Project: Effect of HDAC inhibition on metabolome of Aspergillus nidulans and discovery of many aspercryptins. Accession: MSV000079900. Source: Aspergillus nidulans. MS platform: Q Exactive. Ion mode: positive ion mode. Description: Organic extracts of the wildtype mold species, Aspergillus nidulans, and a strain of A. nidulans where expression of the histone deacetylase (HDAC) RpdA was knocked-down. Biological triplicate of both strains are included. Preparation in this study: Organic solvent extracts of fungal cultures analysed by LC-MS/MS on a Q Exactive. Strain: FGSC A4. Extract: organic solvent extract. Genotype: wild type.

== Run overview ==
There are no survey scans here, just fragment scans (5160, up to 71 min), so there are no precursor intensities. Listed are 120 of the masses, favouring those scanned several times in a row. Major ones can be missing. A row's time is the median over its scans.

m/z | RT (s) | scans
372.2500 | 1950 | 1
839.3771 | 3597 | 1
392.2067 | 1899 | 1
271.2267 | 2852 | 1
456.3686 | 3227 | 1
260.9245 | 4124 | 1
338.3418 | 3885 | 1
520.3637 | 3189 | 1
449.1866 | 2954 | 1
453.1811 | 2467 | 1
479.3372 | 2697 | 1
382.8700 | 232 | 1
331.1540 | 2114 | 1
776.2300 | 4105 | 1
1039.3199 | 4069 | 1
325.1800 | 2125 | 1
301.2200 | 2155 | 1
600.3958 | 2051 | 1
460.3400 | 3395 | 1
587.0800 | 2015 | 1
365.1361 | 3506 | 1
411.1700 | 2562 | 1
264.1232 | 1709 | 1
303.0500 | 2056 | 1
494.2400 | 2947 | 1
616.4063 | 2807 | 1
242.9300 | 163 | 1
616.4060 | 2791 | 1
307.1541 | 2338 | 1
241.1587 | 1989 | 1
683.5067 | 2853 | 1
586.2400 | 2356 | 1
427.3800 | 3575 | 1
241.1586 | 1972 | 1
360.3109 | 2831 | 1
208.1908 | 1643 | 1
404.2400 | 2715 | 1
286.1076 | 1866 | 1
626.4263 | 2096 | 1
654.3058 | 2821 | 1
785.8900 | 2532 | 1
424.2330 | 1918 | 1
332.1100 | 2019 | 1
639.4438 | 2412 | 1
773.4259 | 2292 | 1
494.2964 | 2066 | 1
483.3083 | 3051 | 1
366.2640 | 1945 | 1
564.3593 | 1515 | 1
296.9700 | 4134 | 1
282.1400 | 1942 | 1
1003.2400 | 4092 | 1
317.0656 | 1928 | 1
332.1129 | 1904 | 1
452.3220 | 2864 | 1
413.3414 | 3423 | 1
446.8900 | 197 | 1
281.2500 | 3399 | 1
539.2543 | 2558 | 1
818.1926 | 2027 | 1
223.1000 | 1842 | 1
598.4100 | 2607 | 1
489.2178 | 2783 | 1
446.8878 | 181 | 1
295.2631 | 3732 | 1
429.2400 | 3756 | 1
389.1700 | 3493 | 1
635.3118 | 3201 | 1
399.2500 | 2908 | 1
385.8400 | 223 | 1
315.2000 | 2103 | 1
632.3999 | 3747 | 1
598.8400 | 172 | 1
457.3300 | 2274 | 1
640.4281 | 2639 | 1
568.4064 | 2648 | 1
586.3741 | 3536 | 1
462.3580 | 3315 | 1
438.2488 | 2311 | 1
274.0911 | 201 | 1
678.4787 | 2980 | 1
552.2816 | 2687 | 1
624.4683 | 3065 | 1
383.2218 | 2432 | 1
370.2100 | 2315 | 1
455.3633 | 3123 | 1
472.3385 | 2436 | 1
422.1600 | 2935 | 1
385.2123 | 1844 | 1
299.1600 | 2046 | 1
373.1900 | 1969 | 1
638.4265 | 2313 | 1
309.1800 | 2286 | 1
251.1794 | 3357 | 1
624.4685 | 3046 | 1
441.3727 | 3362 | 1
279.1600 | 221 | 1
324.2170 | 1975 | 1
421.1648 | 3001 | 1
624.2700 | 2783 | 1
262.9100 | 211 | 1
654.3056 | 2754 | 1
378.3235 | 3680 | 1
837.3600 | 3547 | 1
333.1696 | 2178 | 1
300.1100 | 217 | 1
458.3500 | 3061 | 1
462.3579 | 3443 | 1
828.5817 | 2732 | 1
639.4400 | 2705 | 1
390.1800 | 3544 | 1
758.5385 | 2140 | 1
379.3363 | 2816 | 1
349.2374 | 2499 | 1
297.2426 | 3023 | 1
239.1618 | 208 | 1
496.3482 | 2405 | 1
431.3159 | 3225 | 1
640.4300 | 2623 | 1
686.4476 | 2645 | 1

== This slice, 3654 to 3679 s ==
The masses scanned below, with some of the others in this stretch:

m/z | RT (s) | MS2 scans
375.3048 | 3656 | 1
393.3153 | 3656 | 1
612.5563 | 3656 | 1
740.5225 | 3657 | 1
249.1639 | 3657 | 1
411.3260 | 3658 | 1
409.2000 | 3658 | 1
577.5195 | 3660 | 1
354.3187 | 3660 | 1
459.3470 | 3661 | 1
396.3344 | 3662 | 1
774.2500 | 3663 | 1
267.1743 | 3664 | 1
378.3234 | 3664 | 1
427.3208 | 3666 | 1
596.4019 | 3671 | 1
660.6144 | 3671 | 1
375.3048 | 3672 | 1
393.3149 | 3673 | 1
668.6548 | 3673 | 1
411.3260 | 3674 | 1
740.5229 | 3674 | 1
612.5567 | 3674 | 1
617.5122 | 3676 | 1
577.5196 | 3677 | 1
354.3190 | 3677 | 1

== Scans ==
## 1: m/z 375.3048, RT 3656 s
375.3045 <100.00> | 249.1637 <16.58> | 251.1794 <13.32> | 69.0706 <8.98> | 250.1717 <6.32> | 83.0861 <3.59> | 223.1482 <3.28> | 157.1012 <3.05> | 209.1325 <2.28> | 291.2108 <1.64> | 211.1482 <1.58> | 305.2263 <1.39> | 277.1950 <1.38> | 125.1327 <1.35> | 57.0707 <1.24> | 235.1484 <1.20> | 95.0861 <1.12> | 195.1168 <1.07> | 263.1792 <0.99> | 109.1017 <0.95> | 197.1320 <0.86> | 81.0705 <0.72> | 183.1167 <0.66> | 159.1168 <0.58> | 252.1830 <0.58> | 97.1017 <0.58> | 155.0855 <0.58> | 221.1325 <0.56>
Composition C28H39+; not identified further. Estimated probability 1.00.
Assigned peaks: 57.0707 C4H9+; 69.0706 C5H9+; 81.0705 C6H9+; 83.0861 C6H11+; 95.0861 C7H11+; 109.1017 C8H13+; 125.1327 C9H17+; 157.1012 C12H13+; 195.1168 C15H15+; 209.1325 C16H17+; 211.1482 C16H19+; 223.1482 C17H19+; 235.1484 C18H19+; 249.1637 C19H21+; 250.1717 C19H22+•; 251.1794 C19H23+; 263.1792 C20H23+; 277.1950 C21H25+ (loss of C7H14); 291.2108 C22H27+ (loss of C6H12); 305.2263 C23H29+ (loss of C5H10); 375.3045 precursor

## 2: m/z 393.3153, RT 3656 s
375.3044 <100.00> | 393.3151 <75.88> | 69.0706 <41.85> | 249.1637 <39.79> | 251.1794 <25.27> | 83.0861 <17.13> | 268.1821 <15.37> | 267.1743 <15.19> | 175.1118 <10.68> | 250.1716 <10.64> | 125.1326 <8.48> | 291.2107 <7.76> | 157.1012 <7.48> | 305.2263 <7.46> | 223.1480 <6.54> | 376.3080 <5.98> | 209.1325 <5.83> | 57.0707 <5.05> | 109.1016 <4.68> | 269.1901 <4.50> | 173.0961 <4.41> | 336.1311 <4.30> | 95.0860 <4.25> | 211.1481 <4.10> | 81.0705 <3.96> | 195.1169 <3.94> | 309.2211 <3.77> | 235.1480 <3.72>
Composition C28H41O+; not identified further. Estimated probability 0.97.
Assigned peaks: 57.0707 C4H9+; 69.0706 C5H9+; 83.0861 C6H11+; 95.0860 C7H11+; 109.1016 C8H13+; 125.1326 C9H17+; 157.1012 C12H13+; 173.0961 C12H13O+; 175.1118 C12H15O+; 209.1325 C16H17+; 211.1481 C16H19+; 223.1480 C17H19+; 249.1637 C19H21+; 250.1716 C19H22+•; 251.1794 C19H23+; 267.1743 C19H23O+; 268.1821 C19H24O+•; 269.1901 C19H25O+; 291.2107 C22H27+; 305.2263 C23H29+ (loss of C5H12O); 375.3044 C28H39+ (loss of H2O); 393.3151 precursor

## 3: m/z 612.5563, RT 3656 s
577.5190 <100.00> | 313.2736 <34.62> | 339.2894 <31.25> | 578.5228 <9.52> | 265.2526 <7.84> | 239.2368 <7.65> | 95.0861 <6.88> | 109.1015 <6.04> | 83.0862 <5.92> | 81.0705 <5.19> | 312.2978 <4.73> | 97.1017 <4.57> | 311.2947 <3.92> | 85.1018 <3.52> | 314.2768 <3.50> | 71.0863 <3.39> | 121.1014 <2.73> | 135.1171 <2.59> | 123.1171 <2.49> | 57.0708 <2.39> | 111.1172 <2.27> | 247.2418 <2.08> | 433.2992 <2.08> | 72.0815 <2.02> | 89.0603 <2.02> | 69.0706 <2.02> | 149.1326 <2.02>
DG 16:0_18:1, C37H70O5, [M+NH4]+; diacylglycerol by its class-specific fragments.
Assigned peaks: 81.0705 C6H9+; 83.0862 C6H11+; 95.0861 C7H11+; 97.1017 C7H13+; 109.1015 C8H13+; 239.2368 C16H31O+; 265.2526 C18H33O+; 313.2736 C19H37O3+; 339.2894 C21H39O3+; 577.5190 C37H69O4+ (loss of H2O + NH3)

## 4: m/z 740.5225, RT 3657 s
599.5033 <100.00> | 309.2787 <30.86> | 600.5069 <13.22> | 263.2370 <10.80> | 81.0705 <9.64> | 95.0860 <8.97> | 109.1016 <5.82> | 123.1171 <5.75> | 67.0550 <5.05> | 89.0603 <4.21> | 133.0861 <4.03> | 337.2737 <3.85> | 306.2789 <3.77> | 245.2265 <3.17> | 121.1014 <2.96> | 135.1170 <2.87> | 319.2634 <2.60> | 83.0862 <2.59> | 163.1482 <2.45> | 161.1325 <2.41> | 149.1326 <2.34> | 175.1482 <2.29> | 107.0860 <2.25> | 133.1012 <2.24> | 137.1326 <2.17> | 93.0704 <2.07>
[M+H]+ of PE 36:4, C41H74NO8P (rule-based lipid annotation).
Assigned peaks: 67.0550 C5H7+; 81.0705 C6H9+; 95.0860 C7H11+; 109.1016 C8H13+; 123.1171 C9H15+; 263.2370 C18H31O+; 309.2787 C20H37O2+; 599.5033 C39H67O4+

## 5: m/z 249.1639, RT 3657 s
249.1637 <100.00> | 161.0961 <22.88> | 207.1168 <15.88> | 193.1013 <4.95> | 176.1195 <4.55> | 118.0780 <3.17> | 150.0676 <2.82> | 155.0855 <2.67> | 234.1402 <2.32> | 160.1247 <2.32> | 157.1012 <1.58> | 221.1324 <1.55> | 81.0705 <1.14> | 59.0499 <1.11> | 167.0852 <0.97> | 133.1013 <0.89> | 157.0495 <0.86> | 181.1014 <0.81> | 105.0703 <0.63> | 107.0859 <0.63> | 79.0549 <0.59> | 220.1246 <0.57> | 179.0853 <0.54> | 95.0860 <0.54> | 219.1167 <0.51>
Tentative composition C19H21+. Estimated probability 0.76.
Assigned peaks: 81.0705 C6H9+; 118.0780 C9H10+•; 155.0855 C12H11+ (loss of C7H10); 157.1012 C12H13+ (loss of C7H8); 160.1247 C12H16+•; 167.0852 C13H11+ (loss of C6H10); 193.1013 C15H13+ (loss of C4H8); 207.1168 C16H15+ (loss of C3H6); 221.1324 C17H17+ (loss of C2H4); 234.1402 C18H18+•; 249.1637 precursor

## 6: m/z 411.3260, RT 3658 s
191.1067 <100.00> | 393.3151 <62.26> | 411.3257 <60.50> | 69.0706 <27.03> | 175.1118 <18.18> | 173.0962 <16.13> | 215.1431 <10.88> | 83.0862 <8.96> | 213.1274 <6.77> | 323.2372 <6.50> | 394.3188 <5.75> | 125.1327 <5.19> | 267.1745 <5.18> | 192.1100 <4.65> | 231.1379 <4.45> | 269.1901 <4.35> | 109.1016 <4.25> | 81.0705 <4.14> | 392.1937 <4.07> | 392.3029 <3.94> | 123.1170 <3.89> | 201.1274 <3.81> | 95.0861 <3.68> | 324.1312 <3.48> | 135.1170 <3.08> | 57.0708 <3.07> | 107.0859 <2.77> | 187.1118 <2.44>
Likely formula C28H42O2 ([M+H]+, ion C28H43O2+). Estimated probability 0.87. Class: Steroids and steroid derivatives.
Assigned peaks: 69.0706 C5H9+; 81.0705 C6H9+; 83.0862 C6H11+; 109.1016 C8H13+; 125.1327 C9H17+; 173.0962 C12H13O+; 175.1118 C12H15O+; 191.1067 C12H15O2+; 213.1274 C15H17O+; 215.1431 C15H19O+; 231.1379 C15H19O2+; 267.1745 C19H23O+; 269.1901 C19H25O+; 323.2372 C23H31O+ (loss of C5H12O); 393.3151 C28H41O+ (loss of H2O); 411.3257 precursor
Ranked candidates: CC(C)C(C)C=CC(C)C1CCC2C3=C(CCC21C)C1(C)CCC(O)CC1=CC3=O as [M+H]+ 44%; Ergosterol peroxide, CC(C)C(C)C=CC(C)C1CCC2C1(C)CCC1C23C=CC2(CC(O)CCC12C)OO3 as [M+H-H2O]+ 4%; other 52%

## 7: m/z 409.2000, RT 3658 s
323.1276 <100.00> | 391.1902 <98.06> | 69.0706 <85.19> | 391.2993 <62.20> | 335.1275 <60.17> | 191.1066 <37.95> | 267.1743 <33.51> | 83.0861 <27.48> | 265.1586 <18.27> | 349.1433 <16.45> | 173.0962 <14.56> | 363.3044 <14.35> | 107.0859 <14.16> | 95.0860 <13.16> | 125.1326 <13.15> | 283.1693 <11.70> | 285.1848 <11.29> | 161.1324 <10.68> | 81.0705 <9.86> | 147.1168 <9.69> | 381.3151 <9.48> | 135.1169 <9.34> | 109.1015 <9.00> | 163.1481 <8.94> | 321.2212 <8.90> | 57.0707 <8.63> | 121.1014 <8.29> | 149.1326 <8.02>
Likely formula C25H28O5 ([M+H]+, ion C25H29O5+). A better scan would help confirm this. Estimated probability 0.85.
Assigned peaks: 57.0707 C4H9+; 69.0706 C5H9+; 81.0705 C6H9+; 83.0861 C6H11+; 95.0860 C7H11+; 107.0859 C8H11+; 109.1015 C8H13+; 121.1014 C9H13+; 125.1326 C9H17+; 135.1169 C10H15+; 147.1168 C11H15+; 149.1326 C11H17+; 161.1324 C12H17+; 163.1481 C12H19+; 173.0962 C12H13O+; 191.1066 C12H15O2+; 265.1586 C19H21O+; 267.1743 C19H23O+; 283.1693 C19H23O2+; 285.1848 C19H25O2+; 321.2212 C23H29O+ (loss of C2O4); 323.1276 C20H19O4+ (loss of C5H10O); 335.1275 C21H19O4+ (loss of C4H10O); 349.1433 C22H21O4+ (loss of C3H8O); 391.1902 C25H27O4+ (loss of H2O)

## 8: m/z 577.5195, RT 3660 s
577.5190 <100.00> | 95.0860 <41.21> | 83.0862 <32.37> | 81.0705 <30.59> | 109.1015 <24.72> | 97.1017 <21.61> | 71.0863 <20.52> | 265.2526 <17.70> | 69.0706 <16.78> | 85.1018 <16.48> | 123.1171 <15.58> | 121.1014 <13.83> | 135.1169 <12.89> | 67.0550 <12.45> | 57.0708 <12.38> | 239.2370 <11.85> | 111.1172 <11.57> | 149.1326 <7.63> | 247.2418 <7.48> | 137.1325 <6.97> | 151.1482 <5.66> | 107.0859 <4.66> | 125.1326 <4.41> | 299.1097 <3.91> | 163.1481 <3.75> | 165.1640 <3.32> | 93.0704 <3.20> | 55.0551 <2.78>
Composition C37H69O4+; not identified further. Estimated probability 1.00. Class: Glycerolipids.
Assigned peaks: 55.0551 C4H7+; 57.0708 C4H9+; 67.0550 C5H7+; 69.0706 C5H9+; 71.0863 C5H11+; 81.0705 C6H9+; 83.0862 C6H11+; 85.1018 C6H13+; 93.0704 C7H9+; 95.0860 C7H11+; 97.1017 C7H13+; 107.0859 C8H11+; 109.1015 C8H13+; 111.1172 C8H15+; 121.1014 C9H13+; 123.1171 C9H15+; 125.1326 C9H17+; 135.1169 C10H15+; 137.1325 C10H17+; 149.1326 C11H17+; 151.1482 C11H19+; 163.1481 C12H19+; 165.1640 C12H21+; 239.2370 C16H31O+; 247.2418 C18H31+; 265.2526 C18H33O+; 577.5190 precursor

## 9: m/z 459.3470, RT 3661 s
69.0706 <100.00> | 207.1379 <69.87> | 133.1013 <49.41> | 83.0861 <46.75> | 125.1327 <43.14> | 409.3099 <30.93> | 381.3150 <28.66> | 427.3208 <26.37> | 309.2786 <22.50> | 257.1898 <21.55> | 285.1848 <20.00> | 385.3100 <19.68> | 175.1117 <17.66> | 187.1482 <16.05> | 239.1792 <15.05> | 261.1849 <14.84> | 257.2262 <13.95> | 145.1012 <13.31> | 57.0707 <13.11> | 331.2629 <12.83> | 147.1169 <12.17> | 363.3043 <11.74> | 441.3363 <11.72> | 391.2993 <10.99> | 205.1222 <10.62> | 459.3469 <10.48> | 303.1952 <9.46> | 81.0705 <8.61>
Composition C29H47O4+; not identified further. Estimated probability 0.99.
Assigned peaks: 57.0707 C4H9+; 69.0706 C5H9+; 81.0705 C6H9+; 83.0861 C6H11+; 125.1327 C9H17+; 133.1013 C10H13+; 145.1012 C11H13+; 147.1169 C11H15+; 175.1117 C12H15O+; 187.1482 C14H19+; 205.1222 C13H17O2+; 207.1379 C13H19O2+; 239.1792 C18H23+; 257.1898 C18H25O+; 257.2262 C19H29+; 261.1849 C17H25O2+; 285.1848 C19H25O2+; 303.1952 C19H27O3+; 309.2786 C20H37O2+; 331.2629 C22H35O2+; 363.3043 C27H39+; 381.3150 C27H41O+ (loss of C2H6O3); 385.3100 C26H41O2+ (loss of C3H6O2); 391.2993 C28H39O+; 409.3099 C28H41O2+; 427.3208 C28H43O3+ (loss of CH4O); 441.3363 C29H45O3+ (loss of H2O); 459.3469 precursor

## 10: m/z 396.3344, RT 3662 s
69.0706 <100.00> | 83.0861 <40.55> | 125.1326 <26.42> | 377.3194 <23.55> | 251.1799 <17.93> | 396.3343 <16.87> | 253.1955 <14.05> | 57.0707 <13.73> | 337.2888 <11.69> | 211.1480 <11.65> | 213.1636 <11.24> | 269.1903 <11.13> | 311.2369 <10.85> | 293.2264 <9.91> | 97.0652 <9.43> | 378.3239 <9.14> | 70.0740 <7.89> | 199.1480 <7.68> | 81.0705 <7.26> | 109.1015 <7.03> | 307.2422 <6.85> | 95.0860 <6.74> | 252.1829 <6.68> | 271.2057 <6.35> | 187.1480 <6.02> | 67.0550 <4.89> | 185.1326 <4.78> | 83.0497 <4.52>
Small ions: 125.1326 C9H17+, 109.1015 C8H13+, 97.0652 C6H9O+, 95.0860 C7H11+, 83.0861 C6H11+, 81.0705 C6H9+, 69.0706 C5H9+, 57.0707 C4H9+.

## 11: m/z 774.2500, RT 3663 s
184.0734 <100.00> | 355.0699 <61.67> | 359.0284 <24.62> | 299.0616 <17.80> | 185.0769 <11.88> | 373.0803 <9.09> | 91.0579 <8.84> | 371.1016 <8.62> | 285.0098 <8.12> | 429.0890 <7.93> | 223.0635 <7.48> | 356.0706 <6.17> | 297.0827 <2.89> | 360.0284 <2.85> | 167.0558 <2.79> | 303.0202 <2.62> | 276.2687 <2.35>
Reads as siloxane background ion. Estimated probability 0.95.

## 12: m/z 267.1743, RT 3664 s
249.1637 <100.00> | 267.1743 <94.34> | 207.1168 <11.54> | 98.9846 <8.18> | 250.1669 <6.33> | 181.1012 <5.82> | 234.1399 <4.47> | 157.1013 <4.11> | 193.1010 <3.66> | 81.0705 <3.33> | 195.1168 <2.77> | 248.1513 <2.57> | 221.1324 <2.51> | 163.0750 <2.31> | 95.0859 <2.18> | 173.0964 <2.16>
Composition C19H23O+; not identified further. Estimated probability 1.00.
Assigned peaks: 157.1013 C12H13+; 181.1012 C14H13+ (loss of C5H10O); 207.1168 C16H15+ (loss of C3H8O); 249.1637 C19H21+ (loss of H2O); 267.1743 precursor

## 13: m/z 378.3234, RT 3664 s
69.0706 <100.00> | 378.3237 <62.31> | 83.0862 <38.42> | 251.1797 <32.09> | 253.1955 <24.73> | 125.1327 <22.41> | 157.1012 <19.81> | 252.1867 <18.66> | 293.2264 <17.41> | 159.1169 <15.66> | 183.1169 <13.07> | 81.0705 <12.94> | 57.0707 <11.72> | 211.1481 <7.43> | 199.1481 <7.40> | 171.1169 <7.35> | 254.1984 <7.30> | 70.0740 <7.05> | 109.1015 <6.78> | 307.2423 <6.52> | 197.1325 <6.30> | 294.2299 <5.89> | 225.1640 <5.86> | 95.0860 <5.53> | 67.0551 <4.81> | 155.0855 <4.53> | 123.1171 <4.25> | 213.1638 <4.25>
Small ions: 171.1169 C13H15+, 159.1169 C12H15+, 157.1012 C12H13+, 125.1327 C9H17+, 109.1015 C8H13+, 95.0860 C7H11+, 83.0862 C6H11+, 81.0705 C6H9+, 69.0706 C5H9+, 57.0707 C4H9+.

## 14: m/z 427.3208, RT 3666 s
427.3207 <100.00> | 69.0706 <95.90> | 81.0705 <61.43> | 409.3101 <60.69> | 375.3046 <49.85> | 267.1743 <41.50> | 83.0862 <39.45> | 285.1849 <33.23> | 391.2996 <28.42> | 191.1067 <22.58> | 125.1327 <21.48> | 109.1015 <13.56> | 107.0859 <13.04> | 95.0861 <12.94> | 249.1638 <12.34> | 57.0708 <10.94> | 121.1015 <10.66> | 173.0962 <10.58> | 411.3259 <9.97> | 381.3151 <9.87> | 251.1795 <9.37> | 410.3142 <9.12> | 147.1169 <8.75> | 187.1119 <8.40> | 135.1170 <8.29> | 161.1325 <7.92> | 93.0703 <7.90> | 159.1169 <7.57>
Composition C28H43O3+; not identified further. Estimated probability 1.00. Class: Steroids and steroid derivatives.
Assigned peaks: 57.0708 C4H9+; 69.0706 C5H9+; 81.0705 C6H9+; 83.0862 C6H11+; 93.0703 C7H9+; 95.0861 C7H11+; 107.0859 C8H11+; 109.1015 C8H13+; 121.1015 C9H13+; 125.1327 C9H17+; 135.1170 C10H15+; 147.1169 C11H15+; 159.1169 C12H15+; 161.1325 C12H17+; 173.0962 C12H13O+; 187.1119 C13H15O+; 191.1067 C12H15O2+; 251.1795 C19H23+; 267.1743 C19H23O+; 285.1849 C19H25O2+; 381.3151 C27H41O+ (loss of CH2O2); 391.2996 C28H39O+ (loss of 2 H2O); 409.3101 C28H41O2+ (loss of H2O); 427.3207 precursor

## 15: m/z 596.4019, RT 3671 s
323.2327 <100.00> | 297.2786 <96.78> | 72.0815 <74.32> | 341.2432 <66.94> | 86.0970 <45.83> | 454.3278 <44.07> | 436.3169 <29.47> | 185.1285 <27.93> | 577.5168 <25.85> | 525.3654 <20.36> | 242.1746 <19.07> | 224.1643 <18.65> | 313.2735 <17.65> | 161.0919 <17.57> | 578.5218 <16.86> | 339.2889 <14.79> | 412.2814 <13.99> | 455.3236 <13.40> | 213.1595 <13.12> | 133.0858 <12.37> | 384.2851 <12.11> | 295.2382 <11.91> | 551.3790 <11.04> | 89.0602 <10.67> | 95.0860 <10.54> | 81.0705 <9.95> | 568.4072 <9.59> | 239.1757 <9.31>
Likely formula C30H53N5O7 ([M+H]+, ion C30H54N5O7+). Estimated probability 0.95. Class: Peptidomimetics.
Assigned peaks: 72.0815 C4H10N+; 81.0705 C6H9+; 86.0970 C5H12N+; 95.0860 C7H11+; 161.0919 C6H13N2O3+; 185.1285 C9H17N2O2+; 213.1595 C11H21N2O2+; 224.1643 C13H22NO2+; 239.1757 C13H23N2O2+; 295.2382 C17H31N2O2+; 412.2814 C21H38N3O5+; 436.3169 C24H42N3O4+; 454.3278 C24H44N3O5+; 455.3236 C23H43N4O5+; 525.3654 C27H49N4O6+ (loss of C3H5NO); 568.4072 C29H54N5O6+ (loss of CO)

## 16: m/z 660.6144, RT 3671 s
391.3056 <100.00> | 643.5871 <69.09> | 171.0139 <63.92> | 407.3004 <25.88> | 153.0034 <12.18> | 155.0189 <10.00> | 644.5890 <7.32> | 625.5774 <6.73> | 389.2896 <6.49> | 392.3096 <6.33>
Tentative composition C39H82NO6+. Estimated probability 0.53.
Assigned peaks: 391.3056 C21H43O6+; 625.5774 C39H77O5+ (loss of H2O + NH3); 643.5871 C39H79O6+ (loss of NH3)

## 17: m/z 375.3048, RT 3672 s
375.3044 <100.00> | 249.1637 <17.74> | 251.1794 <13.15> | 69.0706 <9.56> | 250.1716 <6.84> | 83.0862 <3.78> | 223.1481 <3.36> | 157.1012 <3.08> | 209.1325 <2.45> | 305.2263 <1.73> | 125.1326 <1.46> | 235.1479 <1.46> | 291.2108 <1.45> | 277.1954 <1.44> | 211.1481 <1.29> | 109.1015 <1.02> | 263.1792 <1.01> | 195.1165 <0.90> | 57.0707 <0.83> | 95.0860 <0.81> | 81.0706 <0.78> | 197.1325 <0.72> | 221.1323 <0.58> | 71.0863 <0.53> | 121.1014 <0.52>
Composition C28H39+; not identified further. Estimated probability 1.00.
Assigned peaks: 57.0707 C4H9+; 69.0706 C5H9+; 81.0706 C6H9+; 83.0862 C6H11+; 95.0860 C7H11+; 109.1015 C8H13+; 125.1326 C9H17+; 157.1012 C12H13+; 195.1165 C15H15+; 197.1325 C15H17+; 209.1325 C16H17+; 211.1481 C16H19+; 223.1481 C17H19+; 235.1479 C18H19+; 249.1637 C19H21+; 250.1716 C19H22+•; 251.1794 C19H23+; 263.1792 C20H23+; 277.1954 C21H25+ (loss of C7H14); 291.2108 C22H27+ (loss of C6H12); 305.2263 C23H29+ (loss of C5H10); 375.3044 precursor

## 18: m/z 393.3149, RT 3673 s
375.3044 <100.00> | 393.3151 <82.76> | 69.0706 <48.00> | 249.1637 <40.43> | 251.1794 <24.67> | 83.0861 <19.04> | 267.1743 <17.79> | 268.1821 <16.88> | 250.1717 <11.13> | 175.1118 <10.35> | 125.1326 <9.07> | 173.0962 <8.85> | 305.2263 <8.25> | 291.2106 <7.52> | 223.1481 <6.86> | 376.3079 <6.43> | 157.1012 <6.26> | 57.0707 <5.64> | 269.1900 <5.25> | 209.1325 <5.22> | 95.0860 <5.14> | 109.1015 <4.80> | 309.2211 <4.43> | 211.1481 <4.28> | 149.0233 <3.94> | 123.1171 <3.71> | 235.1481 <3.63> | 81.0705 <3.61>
Composition C28H41O+; not identified further. Estimated probability 0.97.
Assigned peaks: 57.0707 C4H9+; 69.0706 C5H9+; 83.0861 C6H11+; 95.0860 C7H11+; 109.1015 C8H13+; 125.1326 C9H17+; 157.1012 C12H13+; 173.0962 C12H13O+; 175.1118 C12H15O+; 209.1325 C16H17+; 211.1481 C16H19+; 223.1481 C17H19+; 249.1637 C19H21+; 250.1717 C19H22+•; 251.1794 C19H23+; 267.1743 C19H23O+; 268.1821 C19H24O+•; 269.1900 C19H25O+; 291.2106 C22H27+; 305.2263 C23H29+ (loss of C5H12O); 309.2211 C22H29O+ (loss of C6H12); 375.3044 C28H39+ (loss of H2O); 393.3151 precursor

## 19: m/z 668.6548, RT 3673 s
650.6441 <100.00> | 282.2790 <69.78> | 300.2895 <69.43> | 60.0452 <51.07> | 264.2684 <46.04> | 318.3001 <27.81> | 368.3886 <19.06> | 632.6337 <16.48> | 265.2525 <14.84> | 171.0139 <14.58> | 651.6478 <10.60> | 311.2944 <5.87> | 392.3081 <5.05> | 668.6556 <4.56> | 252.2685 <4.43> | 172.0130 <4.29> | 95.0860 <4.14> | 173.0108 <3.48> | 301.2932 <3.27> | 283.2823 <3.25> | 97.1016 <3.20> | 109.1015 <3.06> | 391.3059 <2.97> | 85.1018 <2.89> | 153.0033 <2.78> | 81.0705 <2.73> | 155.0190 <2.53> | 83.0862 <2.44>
Likely formula C42H85NO4 ([M+H]+, ion C42H86NO4+). Estimated probability 0.95. Class: Sphingolipids.
Assigned peaks: 60.0452 C2H6NO+; 95.0860 C7H11+; 252.2685 C17H34N+; 264.2684 C18H34N+; 265.2525 C18H33O+; 282.2790 C18H36NO+; 300.2895 C18H38NO2+; 311.2944 C20H39O2+; 318.3001 C18H40NO3+; 368.3886 C24H50NO+; 632.6337 C42H82NO2+ (loss of 2 H2O); 650.6441 C42H84NO3+ (loss of H2O); 668.6556 precursor

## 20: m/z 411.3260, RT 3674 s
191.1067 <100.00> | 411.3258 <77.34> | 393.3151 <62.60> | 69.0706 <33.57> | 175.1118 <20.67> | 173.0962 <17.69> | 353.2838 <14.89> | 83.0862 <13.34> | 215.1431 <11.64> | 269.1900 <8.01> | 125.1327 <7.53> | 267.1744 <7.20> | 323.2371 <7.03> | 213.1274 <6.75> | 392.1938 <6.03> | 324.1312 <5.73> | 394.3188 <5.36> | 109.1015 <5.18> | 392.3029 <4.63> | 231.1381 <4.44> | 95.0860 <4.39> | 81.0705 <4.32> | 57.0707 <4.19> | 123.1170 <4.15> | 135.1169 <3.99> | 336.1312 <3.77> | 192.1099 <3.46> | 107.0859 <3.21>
Likely formula C28H42O2 ([M+H]+, ion C28H43O2+). Estimated probability 0.86. Class: Steroids and steroid derivatives.
Assigned peaks: 57.0707 C4H9+; 69.0706 C5H9+; 81.0705 C6H9+; 83.0862 C6H11+; 95.0860 C7H11+; 109.1015 C8H13+; 123.1170 C9H15+; 125.1327 C9H17+; 173.0962 C12H13O+; 175.1118 C12H15O+; 191.1067 C12H15O2+; 213.1274 C15H17O+; 215.1431 C15H19O+; 231.1381 C15H19O2+; 267.1744 C19H23O+; 269.1900 C19H25O+; 323.2371 C23H31O+ (loss of C5H12O); 353.2838 C25H37O+ (loss of C3H6O); 393.3151 C28H41O+ (loss of H2O); 411.3258 precursor
Ranked candidates: CC(C)C(C)C=CC(C)C1CCC2C3=C(CCC21C)C1(C)CCC(O)CC1=CC3=O as [M+H]+ 44%; Ergosterol peroxide, CC(C)C(C)C=CC(C)C1CCC2C1(C)CCC1C23C=CC2(CC(O)CCC12C)OO3 as [M+H-H2O]+ 4%; other 52%

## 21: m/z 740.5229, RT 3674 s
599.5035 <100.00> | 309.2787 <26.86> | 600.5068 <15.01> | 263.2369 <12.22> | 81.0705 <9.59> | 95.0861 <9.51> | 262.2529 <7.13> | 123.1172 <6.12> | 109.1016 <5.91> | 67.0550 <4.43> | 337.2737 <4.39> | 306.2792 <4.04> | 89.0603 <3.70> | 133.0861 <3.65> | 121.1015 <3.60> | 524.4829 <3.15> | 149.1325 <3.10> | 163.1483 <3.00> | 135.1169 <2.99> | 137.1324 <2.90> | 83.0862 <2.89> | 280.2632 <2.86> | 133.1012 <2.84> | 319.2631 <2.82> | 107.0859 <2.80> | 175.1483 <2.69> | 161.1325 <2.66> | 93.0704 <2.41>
PE 36:4, C41H74NO8P, [M+H]+; phosphatidylethanolamine by its class-specific fragments.
Assigned peaks: 67.0550 C5H7+; 81.0705 C6H9+; 95.0861 C7H11+; 109.1016 C8H13+; 123.1172 C9H15+; 262.2529 C18H32N+; 263.2369 C18H31O+; 306.2792 C20H36NO+; 309.2787 C20H37O2+; 337.2737 C21H37O3+; 599.5035 C39H67O4+

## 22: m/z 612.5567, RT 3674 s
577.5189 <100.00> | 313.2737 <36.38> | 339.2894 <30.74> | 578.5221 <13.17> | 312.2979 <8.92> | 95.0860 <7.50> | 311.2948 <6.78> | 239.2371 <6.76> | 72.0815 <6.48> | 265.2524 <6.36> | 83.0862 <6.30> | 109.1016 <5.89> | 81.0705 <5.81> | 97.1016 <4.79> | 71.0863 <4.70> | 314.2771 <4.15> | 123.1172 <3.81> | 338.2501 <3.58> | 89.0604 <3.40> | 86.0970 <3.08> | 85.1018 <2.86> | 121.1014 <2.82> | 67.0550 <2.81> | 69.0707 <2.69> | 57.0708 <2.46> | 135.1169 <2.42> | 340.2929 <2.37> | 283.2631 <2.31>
Level 3: DG 16:0_18:1 | C37H70O5 | [M+NH4]+. Chain lengths come from the fragments; sn-positions and double-bond positions are open.
Assigned peaks: 71.0863 C5H11+; 72.0815 C4H10N+; 81.0705 C6H9+; 83.0862 C6H11+; 95.0860 C7H11+; 97.1016 C7H13+; 109.1016 C8H13+; 239.2371 C16H31O+; 265.2524 C18H33O+; 311.2948 C20H39O2+; 313.2737 C19H37O3+; 339.2894 C21H39O3+; 577.5189 C37H69O4+ (loss of H2O + NH3)

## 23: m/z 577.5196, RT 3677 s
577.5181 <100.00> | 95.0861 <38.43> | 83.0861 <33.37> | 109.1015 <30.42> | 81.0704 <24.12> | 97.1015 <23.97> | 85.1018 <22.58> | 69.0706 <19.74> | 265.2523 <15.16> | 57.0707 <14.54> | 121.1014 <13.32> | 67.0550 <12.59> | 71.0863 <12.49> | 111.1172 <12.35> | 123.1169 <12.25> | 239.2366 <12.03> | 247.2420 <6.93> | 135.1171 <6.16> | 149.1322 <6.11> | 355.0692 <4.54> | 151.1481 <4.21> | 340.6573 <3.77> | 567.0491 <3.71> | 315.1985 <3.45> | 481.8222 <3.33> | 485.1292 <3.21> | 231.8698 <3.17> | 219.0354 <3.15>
Composition C37H69O4+; not identified further. Estimated probability 1.00.
Assigned peaks: 57.0707 C4H9+; 67.0550 C5H7+; 69.0706 C5H9+; 71.0863 C5H11+; 81.0704 C6H9+; 83.0861 C6H11+; 85.1018 C6H13+; 95.0861 C7H11+; 97.1015 C7H13+; 109.1015 C8H13+; 111.1172 C8H15+; 121.1014 C9H13+; 123.1169 C9H15+; 135.1171 C10H15+; 149.1322 C11H17+; 151.1481 C11H19+; 247.2420 C18H31+; 265.2523 C18H33O+; 577.5181 precursor

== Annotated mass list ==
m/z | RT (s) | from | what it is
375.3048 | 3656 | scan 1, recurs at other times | C28H39+ (perhaps background, or a peak's tail)
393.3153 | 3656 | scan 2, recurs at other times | C28H41O+ (perhaps background, or a peak's tail)
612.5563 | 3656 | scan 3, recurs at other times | DG 16:0_18:1, C37H70O5 [M+NH4]+ (perhaps background, or a peak's tail)
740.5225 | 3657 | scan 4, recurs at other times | PE 36:4, C41H74NO8P [M+H]+ (perhaps background, or a peak's tail)
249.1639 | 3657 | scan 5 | tentatively C19H21+
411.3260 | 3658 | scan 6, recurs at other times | probably C28H42O2 [M+H]+ (perhaps background, or a peak's tail)
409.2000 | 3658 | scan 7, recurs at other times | probably C25H28O5 [M+H]+ (perhaps background, or a peak's tail)
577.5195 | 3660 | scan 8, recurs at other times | C37H69O4+ (perhaps background, or a peak's tail)
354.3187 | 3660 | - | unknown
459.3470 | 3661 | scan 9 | C29H47O4+
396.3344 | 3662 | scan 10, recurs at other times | unknown (perhaps background, or a peak's tail)
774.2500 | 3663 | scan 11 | probably a siloxane background ion
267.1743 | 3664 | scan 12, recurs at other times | C19H23O+ (perhaps background, or a peak's tail)
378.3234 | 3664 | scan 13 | unknown
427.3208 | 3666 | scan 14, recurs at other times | C28H43O3+ (perhaps background, or a peak's tail)
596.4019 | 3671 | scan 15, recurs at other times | probably C30H53N5O7 [M+H]+ (perhaps background, or a peak's tail)
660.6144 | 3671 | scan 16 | tentatively C39H82NO6+
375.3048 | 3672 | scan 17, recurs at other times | C28H39+ (perhaps background, or a peak's tail)
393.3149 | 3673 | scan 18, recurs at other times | C28H41O+ (perhaps background, or a peak's tail)
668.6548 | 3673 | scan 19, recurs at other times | probably C42H85NO4 [M+H]+ (perhaps background, or a peak's tail)
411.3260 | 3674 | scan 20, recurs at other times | probably C28H42O2 [M+H]+ (perhaps background, or a peak's tail)
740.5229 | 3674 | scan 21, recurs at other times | PE 36:4, C41H74NO8P [M+H]+ (perhaps background, or a peak's tail)
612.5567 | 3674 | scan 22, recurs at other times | DG 16:0_18:1, C37H70O5 [M+NH4]+ (perhaps background, or a peak's tail)
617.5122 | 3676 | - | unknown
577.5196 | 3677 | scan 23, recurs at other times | C37H69O4+ (perhaps background, or a peak's tail)
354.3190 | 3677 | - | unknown